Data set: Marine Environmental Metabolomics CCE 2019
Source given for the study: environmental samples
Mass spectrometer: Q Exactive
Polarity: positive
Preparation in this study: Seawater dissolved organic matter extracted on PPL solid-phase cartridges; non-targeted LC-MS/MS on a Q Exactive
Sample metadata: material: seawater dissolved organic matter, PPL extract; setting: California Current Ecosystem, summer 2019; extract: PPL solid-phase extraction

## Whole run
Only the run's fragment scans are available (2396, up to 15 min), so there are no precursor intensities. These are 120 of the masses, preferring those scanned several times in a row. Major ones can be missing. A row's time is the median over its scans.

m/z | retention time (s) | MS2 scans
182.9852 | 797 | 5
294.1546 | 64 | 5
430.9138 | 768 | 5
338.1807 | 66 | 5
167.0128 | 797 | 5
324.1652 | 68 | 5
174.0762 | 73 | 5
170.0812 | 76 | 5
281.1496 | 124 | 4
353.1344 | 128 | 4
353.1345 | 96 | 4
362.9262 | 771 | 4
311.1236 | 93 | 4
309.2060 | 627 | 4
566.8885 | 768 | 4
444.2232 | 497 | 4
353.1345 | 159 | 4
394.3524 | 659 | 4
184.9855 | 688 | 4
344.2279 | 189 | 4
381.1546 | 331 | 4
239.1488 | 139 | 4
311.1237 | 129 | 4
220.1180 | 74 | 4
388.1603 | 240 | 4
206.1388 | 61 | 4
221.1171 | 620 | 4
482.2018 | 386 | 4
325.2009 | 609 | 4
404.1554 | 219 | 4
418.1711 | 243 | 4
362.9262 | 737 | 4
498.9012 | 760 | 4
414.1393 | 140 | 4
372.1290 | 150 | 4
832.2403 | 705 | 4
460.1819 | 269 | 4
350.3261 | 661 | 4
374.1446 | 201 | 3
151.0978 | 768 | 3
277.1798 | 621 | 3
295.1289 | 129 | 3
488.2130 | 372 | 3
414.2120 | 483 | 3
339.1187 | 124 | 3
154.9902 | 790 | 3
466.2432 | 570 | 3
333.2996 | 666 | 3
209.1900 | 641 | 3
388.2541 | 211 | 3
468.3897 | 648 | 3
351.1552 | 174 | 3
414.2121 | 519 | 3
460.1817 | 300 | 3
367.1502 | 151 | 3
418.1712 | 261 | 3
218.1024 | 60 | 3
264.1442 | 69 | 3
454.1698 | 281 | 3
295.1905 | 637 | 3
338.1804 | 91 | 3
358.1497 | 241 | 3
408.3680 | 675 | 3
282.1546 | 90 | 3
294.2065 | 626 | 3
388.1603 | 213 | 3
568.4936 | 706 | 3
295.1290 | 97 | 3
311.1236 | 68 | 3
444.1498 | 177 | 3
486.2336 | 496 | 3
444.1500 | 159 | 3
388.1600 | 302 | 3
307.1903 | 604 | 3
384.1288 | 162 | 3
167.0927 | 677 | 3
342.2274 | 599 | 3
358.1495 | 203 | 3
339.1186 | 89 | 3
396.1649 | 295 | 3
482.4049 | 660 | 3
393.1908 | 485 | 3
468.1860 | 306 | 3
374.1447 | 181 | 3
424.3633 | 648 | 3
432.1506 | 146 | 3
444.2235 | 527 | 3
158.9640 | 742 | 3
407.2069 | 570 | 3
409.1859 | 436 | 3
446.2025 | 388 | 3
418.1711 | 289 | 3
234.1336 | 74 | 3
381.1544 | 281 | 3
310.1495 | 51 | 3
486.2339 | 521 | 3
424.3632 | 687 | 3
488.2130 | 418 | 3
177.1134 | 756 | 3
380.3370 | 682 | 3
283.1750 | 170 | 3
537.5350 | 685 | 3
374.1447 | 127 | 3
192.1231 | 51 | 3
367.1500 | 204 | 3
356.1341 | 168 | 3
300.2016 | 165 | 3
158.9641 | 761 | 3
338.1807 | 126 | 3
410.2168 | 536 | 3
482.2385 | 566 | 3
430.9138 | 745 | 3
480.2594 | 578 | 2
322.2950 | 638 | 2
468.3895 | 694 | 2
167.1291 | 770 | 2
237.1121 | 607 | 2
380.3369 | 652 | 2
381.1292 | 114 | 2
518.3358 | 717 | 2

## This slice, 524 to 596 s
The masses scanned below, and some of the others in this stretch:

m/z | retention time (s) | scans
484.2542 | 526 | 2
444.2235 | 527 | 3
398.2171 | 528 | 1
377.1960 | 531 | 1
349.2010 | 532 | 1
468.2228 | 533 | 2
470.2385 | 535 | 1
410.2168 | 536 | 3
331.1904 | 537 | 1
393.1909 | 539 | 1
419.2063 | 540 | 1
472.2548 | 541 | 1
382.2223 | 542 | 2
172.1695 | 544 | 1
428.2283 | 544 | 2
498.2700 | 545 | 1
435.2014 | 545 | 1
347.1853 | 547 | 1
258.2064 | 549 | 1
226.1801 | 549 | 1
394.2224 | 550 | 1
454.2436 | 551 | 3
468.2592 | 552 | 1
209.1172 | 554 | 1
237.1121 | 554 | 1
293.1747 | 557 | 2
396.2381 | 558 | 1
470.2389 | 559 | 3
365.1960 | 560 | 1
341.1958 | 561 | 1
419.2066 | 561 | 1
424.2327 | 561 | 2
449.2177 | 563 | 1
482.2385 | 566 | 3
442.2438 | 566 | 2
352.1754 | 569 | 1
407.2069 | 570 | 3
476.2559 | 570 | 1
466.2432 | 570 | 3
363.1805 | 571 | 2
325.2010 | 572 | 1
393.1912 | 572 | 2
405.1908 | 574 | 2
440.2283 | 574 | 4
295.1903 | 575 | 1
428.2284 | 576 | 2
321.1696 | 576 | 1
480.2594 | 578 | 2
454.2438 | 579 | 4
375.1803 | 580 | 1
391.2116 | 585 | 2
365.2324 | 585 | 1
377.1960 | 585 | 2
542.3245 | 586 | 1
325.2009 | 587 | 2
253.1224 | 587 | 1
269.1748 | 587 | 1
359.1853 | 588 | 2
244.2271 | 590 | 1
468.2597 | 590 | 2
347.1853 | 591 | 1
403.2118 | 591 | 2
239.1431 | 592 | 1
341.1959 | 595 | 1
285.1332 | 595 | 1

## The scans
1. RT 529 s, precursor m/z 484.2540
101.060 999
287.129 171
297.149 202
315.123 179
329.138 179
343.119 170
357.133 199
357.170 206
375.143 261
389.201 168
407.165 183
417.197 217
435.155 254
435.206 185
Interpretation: Composition C24H38NO9+; not identified further. A better scan would help confirm this. Some main peaks are unassigned, so the spectrum may be mixed.

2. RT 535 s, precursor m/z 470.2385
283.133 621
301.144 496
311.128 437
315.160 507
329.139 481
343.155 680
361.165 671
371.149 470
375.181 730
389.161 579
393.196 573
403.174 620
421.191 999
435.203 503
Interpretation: C23H36NO9+; most likely C23H32O9 as [M+NH4]+. No structure assigned.

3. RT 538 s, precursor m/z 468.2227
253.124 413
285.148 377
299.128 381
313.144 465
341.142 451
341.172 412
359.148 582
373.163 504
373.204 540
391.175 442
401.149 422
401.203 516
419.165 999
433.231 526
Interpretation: C23H34NO9+; most likely C23H30O9 as [M+NH4]+. No structure assigned.

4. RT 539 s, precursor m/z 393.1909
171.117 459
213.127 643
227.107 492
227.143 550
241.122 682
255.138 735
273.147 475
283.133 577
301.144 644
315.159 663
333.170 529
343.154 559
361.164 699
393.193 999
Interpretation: C21H29O7+; most likely C21H28O7 as [M+H]+. No structure assigned.
Annotated peaks: 393.193 C21H29O7+ (precursor) | 343.154 C20H23O5+ | 333.170 C19H25O5+ (C2H4O2 lost) | 315.159 C19H23O4+ (C2H6O3 lost) | 301.144 C18H21O4+ (C3H8O3 lost) | 283.133 C18H19O3+ | 241.122 C16H17O2+ | 227.143 C16H19O+ | 227.107 C15H15O2+ | 213.127 C15H17O+ | 171.117 C13H15+

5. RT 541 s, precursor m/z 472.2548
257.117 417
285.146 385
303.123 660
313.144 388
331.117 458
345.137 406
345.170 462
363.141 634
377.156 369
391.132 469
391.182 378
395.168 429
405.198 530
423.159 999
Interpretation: Composition C23H38NO9+; not identified further.

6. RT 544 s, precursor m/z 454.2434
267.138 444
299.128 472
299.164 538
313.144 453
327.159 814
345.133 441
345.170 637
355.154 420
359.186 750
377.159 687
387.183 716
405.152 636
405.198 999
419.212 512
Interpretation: Composition C23H36NO8+; not identified further. A better scan would help confirm this.

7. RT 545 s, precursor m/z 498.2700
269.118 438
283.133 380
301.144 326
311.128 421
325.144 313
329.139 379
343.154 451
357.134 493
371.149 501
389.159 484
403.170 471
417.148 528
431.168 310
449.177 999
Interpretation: No confident formula. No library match.

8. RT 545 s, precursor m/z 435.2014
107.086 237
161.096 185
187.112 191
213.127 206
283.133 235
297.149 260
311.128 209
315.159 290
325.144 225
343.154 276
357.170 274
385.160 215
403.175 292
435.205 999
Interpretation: C23H31O8+; most likely C23H30O8 as [M+H]+. No structure assigned.
Annotated peaks: 435.205 C23H31O8+ (precursor) | 357.170 C21H25O5+ (C2H6O3 lost) | 343.154 C20H23O5+ (C3H8O3 lost) | 325.144 C20H21O4+ | 315.159 C19H23O4+ | 297.149 C19H21O3+ | 283.133 C18H19O3+ | 187.112 C13H15O+ | 161.096 C11H13O+ | 107.086 C8H11+

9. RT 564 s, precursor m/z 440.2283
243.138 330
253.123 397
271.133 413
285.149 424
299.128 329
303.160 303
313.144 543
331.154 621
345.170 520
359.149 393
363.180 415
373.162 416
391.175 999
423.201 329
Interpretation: C22H34NO8+; most likely C22H30O8 as [M+NH4]+. No structure assigned.
Annotated peaks: 423.201 C22H31O8+ (NH3 lost) | 391.175 C21H27O7+ | 363.180 C20H27O6+ (C2H7NO2 lost) | 345.170 C20H25O5+ | 331.154 C19H23O5+ | 313.144 C19H21O4+ | 303.160 C18H23O4+ | 243.138 C16H19O2+

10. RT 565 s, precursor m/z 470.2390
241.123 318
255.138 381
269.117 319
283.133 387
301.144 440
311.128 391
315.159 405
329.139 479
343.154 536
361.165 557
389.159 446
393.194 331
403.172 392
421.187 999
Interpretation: C23H36NO9+; most likely C23H32O9 as [M+NH4]+. No structure assigned.
Annotated peaks: 421.187 C22H29O8+ | 361.165 C20H25O6+ | 343.154 C20H23O5+ | 255.138 C17H19O2+ | 241.123 C16H17O2+

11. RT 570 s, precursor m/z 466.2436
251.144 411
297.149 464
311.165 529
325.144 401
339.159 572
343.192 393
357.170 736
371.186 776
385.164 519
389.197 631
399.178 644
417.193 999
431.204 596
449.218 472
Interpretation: C24H36NO8+; most likely C24H32O8 as [M+NH4]+. No structure assigned.
Annotated peaks: 449.218 C24H33O8+ (NH3 lost) | 417.193 C23H29O7+ | 389.197 C22H29O6+ (C2H7NO2 lost) | 371.186 C22H27O5+ | 357.170 C21H25O5+ | 343.192 C21H27O4+ | 339.159 C21H23O4+ | 251.144 C18H19O+

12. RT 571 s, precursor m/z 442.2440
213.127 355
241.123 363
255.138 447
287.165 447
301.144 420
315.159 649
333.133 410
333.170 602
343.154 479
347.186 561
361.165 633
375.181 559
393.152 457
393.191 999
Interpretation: C22H36NO8+; most likely C22H32O8 as [M+NH4]+. No structure assigned.
Annotated peaks: 393.191 C21H29O7+ | 375.181 C21H27O6+ | 361.165 C20H25O6+ | 347.186 C20H27O5+ | 343.154 C20H23O5+ | 333.170 C19H25O5+ | 315.159 C19H23O4+ | 241.123 C16H17O2+

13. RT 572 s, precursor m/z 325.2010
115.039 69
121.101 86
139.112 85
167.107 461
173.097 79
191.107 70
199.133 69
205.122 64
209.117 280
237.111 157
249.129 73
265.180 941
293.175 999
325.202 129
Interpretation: C18H29O5+; most likely C18H28O5 as [M+H]+. No structure assigned.
Annotated peaks: 325.202 C18H29O5+ (precursor) | 293.175 C17H25O4+ (CH4O lost) | 265.180 C16H25O3+ (C2H4O2 lost) | 205.122 C13H17O2+ | 199.133 C11H19O3+ | 191.107 C12H15O2+ | 173.097 C12H13O+ | 167.107 C10H15O2+ | 139.112 C9H15O+ | 121.101 C9H13+ | 115.039 C5H7O3+

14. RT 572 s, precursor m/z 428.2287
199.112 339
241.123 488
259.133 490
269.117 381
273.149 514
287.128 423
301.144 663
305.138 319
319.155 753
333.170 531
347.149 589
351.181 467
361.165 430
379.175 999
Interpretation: C21H34NO8+; most likely C21H30O8 as [M+NH4]+. No structure assigned.
Annotated peaks: 379.175 C20H27O7+ | 361.165 C20H25O6+ | 351.181 C19H27O6+ (C2H7NO2 lost) | 347.149 C19H23O6+ | 333.170 C19H25O5+ | 319.155 C18H23O5+ | 301.144 C18H21O4+ | 199.112 C14H15O+

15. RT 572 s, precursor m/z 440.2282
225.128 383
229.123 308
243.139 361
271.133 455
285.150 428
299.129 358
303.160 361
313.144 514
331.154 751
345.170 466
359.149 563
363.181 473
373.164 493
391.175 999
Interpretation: C22H34NO8+; most likely C22H30O8 as [M+NH4]+. No structure assigned.
Annotated peaks: 391.175 C21H27O7+ | 363.181 C20H27O6+ (C2H7NO2 lost) | 359.149 C20H23O6+ | 345.170 C20H25O5+ | 331.154 C19H23O5+ | 313.144 C19H21O4+ | 303.160 C18H23O4+ | 243.139 C16H19O2+ | 229.123 C15H17O2+ | 225.128 C16H17O+

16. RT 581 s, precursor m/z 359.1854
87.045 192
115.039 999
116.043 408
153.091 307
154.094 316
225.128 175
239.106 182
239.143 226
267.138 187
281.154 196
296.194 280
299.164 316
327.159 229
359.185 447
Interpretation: Composition C21H27O5+; not identified further.
Annotated peaks: 359.185 C21H27O5+ (precursor) | 299.164 C19H23O3+ (C2H4O2 lost) | 281.154 C19H21O2+ (C2H6O3 lost) | 239.143 C17H19O+ | 225.128 C16H17O+ | 153.091 C9H13O2+ | 115.039 C5H7O3+ | 87.045 C4H7O2+

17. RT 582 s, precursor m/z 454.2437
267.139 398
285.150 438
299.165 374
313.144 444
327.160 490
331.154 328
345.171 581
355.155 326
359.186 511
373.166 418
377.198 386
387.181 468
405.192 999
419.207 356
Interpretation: C23H36NO8+; most likely C23H32O8 as [M+NH4]+. No structure assigned.
Annotated peaks: 419.207 C23H31O7+ (H2O + NH3 lost) | 405.192 C22H29O7+ | 387.181 C22H27O6+ | 377.198 C21H29O6+ (C2H7NO2 lost) | 373.166 C21H25O6+ | 359.186 C21H27O5+ | 355.155 C21H23O5+ | 345.171 C20H25O5+ | 327.160 C20H23O4+

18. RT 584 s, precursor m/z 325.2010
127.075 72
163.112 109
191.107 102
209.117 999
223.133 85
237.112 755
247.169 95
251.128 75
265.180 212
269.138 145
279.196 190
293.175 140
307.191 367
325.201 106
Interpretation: C18H29O5+; most likely C18H28O5 as [M+H]+. No structure assigned.
Annotated peaks: 325.201 C18H29O5+ (precursor) | 307.191 C18H27O4+ (H2O lost) | 293.175 C17H25O4+ (CH4O lost) | 279.196 C17H27O3+ (CH2O2 lost) | 269.138 C14H21O5+ (C4H8 lost) | 265.180 C16H25O3+ (C2H4O2 lost) | 251.128 C14H19O4+ (C4H10O lost) | 223.133 C13H19O3+ | 209.117 C12H17O3+ | 191.107 C12H15O2+ | 163.112 C11H15O+ | 127.075 C7H11O2+

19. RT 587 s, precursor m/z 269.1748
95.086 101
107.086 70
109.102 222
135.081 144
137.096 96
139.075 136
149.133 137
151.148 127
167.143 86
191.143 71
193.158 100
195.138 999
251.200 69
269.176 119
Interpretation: C15H25O4+; most likely C15H24O4 as [M+H]+. No structure assigned.
Annotated peaks: 269.176 C15H25O4+ (precursor) | 195.138 C12H19O2+ (C3H6O2 lost) | 191.143 C13H19O+ (C2H6O3 lost) | 167.143 C11H19O+ | 151.148 C11H19+ | 149.133 C11H17+ | 139.075 C8H11O2+ | 137.096 C9H13O+ | 135.081 C9H11O+ | 109.102 C8H13+ | 107.086 C8H11+ | 95.086 C7H11+

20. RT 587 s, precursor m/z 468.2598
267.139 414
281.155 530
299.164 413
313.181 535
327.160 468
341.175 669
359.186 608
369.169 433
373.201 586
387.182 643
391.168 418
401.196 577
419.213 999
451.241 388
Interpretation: Composition C24H38NO8+; not identified further.
Annotated peaks: 387.182 C22H27O6+ | 373.201 C22H29O5+ | 359.186 C21H27O5+ | 341.175 C21H25O4+

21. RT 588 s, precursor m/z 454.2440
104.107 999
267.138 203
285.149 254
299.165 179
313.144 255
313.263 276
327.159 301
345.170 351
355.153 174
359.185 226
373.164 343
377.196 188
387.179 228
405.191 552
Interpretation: Best ion formula, uncertain: C23H36NO8+.
Annotated peaks: 405.191 C22H29O7+ | 377.196 C21H29O6+ (C2H7NO2 lost) | 373.164 C21H25O6+ | 345.170 C20H25O5+ | 327.159 C20H23O4+

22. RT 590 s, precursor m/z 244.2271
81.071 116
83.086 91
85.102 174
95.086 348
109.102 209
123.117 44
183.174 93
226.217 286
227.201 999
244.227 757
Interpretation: [M+H]+ of C14H29NO2; a weak lead is N-lauroylethanolamine, CCCCCCCCCCCC(=O)NCCO or something close to it.
Annotated peaks: 244.227 C14H30NO2+ (precursor) | 227.201 C14H27O2+ (NH3 lost) | 226.217 C14H28NO+ (H2O lost) | 183.174 C12H23O+ (C2H7NO lost) | 123.117 C9H15+ | 109.102 C8H13+ | 95.086 C7H11+ | 85.102 C6H13+ | 83.086 C6H11+ | 81.071 C6H9+

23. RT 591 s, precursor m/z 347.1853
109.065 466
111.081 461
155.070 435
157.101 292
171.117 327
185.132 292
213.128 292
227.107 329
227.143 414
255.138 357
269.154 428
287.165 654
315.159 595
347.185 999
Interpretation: Composition C20H27O5+; not identified further.
Annotated peaks: 347.185 C20H27O5+ (precursor) | 315.159 C19H23O4+ (CH4O lost) | 287.165 C18H23O3+ (C2H4O2 lost) | 269.154 C18H21O2+ (C2H6O3 lost) | 255.138 C17H19O2+ (C3H8O3 lost) | 227.143 C16H19O+ | 227.107 C15H15O2+ | 213.128 C15H17O+ | 185.132 C14H17+ | 171.117 C13H15+ | 157.101 C12H13+ | 155.070 C8H11O3+ | 111.081 C7H11O+ | 109.065 C7H9O+

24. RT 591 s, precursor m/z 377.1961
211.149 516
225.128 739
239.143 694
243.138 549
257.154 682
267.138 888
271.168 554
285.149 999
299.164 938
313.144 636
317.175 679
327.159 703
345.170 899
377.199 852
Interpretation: C21H29O6+; most likely C21H28O6 as [M+H]+. No structure assigned.
Annotated peaks: 377.199 C21H29O6+ (precursor) | 345.170 C20H25O5+ (CH4O lost) | 327.159 C20H23O4+ | 317.175 C19H25O4+ (C2H4O2 lost) | 313.144 C19H21O4+ | 299.164 C19H23O3+ (C2H6O3 lost) | 285.149 C18H21O3+ (C3H8O3 lost) | 267.138 C18H19O2+ | 257.154 C17H21O2+ | 239.143 C17H19O+ | 225.128 C16H17O+ | 211.149 C16H19+

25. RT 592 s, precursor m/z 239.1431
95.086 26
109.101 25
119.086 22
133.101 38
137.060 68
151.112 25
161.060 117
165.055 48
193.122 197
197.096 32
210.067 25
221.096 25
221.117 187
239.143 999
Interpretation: Best ion formula, uncertain: C17H19O+. A better scan would help confirm this.

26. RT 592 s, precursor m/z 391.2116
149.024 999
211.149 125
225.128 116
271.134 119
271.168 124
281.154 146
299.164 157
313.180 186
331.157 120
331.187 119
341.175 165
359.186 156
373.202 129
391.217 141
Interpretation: Composition C22H31O6+; not identified further.
Annotated peaks: 391.217 C22H31O6+ (precursor) | 373.202 C22H29O5+ (H2O lost) | 359.186 C21H27O5+ (CH4O lost) | 341.175 C21H25O4+ | 313.180 C20H25O3+ (C2H6O3 lost) | 299.164 C19H23O3+ (C3H8O3 lost) | 281.154 C19H21O2+ | 271.134 C17H19O3+ | 225.128 C16H17O+ | 211.149 C16H19+ | 149.024 C8H5O3+

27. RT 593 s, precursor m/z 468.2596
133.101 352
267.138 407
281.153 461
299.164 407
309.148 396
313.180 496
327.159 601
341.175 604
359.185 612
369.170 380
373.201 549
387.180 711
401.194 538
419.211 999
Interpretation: C24H38NO8+; most likely C24H34O8 as [M+NH4]+. No structure assigned.
Annotated peaks: 387.180 C22H27O6+ | 373.201 C22H29O5+ | 369.170 C22H25O5+ | 341.175 C21H25O4+ | 133.101 C10H13+

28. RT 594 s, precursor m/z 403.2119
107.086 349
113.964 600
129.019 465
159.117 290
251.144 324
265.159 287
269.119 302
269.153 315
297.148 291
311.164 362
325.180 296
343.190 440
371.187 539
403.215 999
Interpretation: Best ion formula, uncertain: C23H31O6+.
Annotated peaks: 403.215 C23H31O6+ (precursor) | 371.187 C22H27O5+ (CH4O lost) | 343.190 C21H27O4+ (C2H4O2 lost) | 325.180 C21H25O3+ (C2H6O3 lost) | 311.164 C20H23O3+ (C3H8O3 lost) | 269.119 C17H17O3+ | 265.159 C19H21O+ | 251.144 C18H19O+ | 159.117 C12H15+ | 129.019 C5H5O4+ | 107.086 C8H11+

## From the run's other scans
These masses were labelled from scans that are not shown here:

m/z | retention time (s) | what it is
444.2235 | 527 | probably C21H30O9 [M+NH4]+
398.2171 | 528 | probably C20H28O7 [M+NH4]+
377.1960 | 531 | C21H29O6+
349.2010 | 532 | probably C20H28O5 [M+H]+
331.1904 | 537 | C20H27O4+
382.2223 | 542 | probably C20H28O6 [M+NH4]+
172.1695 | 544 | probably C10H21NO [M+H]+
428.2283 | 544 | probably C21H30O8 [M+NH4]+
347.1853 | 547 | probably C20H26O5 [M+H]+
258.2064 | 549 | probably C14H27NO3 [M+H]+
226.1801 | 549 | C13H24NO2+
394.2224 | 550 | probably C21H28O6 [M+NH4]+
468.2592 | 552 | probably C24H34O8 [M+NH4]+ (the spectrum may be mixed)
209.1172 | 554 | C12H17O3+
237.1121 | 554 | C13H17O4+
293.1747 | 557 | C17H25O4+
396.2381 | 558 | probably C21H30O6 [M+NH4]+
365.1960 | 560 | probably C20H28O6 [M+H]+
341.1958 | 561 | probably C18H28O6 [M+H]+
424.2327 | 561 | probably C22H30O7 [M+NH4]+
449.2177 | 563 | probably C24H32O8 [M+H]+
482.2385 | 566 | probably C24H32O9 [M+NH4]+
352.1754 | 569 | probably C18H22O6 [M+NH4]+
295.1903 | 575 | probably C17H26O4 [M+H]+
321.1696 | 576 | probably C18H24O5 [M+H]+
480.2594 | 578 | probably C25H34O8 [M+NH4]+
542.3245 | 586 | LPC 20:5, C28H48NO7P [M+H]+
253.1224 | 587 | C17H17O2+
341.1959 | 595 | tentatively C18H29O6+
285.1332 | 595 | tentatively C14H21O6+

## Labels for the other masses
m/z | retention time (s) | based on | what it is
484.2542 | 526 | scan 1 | probably C24H38NO9+ (the spectrum may be mixed)
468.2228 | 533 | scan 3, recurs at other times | probably C23H30O9 [M+NH4]+ (perhaps background, or a peak's tail)
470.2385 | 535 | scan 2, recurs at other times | probably C23H32O9 [M+NH4]+ (perhaps background, or a peak's tail)
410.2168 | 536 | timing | probably [M+NH4]+ of the molecule that gives 393.1909 (C21H28O7)
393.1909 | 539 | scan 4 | probably C21H28O7 [M+H]+
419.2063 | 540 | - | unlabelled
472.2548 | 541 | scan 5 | probably C23H38NO9+
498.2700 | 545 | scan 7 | unlabelled
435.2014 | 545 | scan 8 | probably C23H30O8 [M+H]+
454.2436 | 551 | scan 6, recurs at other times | probably C23H36NO8+ (perhaps background, or a peak's tail)
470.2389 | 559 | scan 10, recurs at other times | probably C23H32O9 [M+NH4]+ (perhaps background, or a peak's tail)
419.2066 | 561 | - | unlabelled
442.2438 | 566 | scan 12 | probably C22H32O8 [M+NH4]+
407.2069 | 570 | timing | probably [M+H-H2O]+ of the molecule that gives 442.2438 (C22H32O8)
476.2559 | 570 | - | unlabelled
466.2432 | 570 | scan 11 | probably C24H32O8 [M+NH4]+
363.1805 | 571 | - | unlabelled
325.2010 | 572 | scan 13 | probably C18H28O5 [M+H]+
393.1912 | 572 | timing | probably [M+H-H2O]+ of the molecule that gives 428.2284 (C21H30O8)
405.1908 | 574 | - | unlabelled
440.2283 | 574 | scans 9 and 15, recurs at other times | probably C22H30O8 [M+NH4]+ (perhaps background, or a peak's tail)
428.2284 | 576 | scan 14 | probably C21H30O8 [M+NH4]+
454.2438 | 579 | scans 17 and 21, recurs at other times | probably C23H32O8 [M+NH4]+ (perhaps background, or a peak's tail)
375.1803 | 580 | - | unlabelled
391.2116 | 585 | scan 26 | C22H31O6+
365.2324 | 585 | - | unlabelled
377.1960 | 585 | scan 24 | probably C21H28O6 [M+H]+
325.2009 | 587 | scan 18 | probably C18H28O5 [M+H]+
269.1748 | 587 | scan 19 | probably C15H24O4 [M+H]+
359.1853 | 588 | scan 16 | C21H27O5+
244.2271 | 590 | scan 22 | tentatively N-lauroylethanolamine or an isomer, C14H29NO2 [M+H]+
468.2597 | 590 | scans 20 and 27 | probably C24H34O8 [M+NH4]+
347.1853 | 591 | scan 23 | C20H27O5+
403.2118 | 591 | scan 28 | tentatively C23H31O6+
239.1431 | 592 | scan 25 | tentatively C17H19O+

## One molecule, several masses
- At 539 s, 2 masses probably come from one molecule, C21H28O7: 393.1909 [M+H]+ and 410.2168 [M+NH4]+.
- At 566 s, 2 masses probably come from one molecule, C22H32O8: 442.2438 [M+NH4]+ and 407.2069 [M+H-H2O]+.
- At 576 s, 2 masses probably come from one molecule, C21H30O8: 428.2284 [M+NH4]+ and 393.1912 [M+H-H2O]+.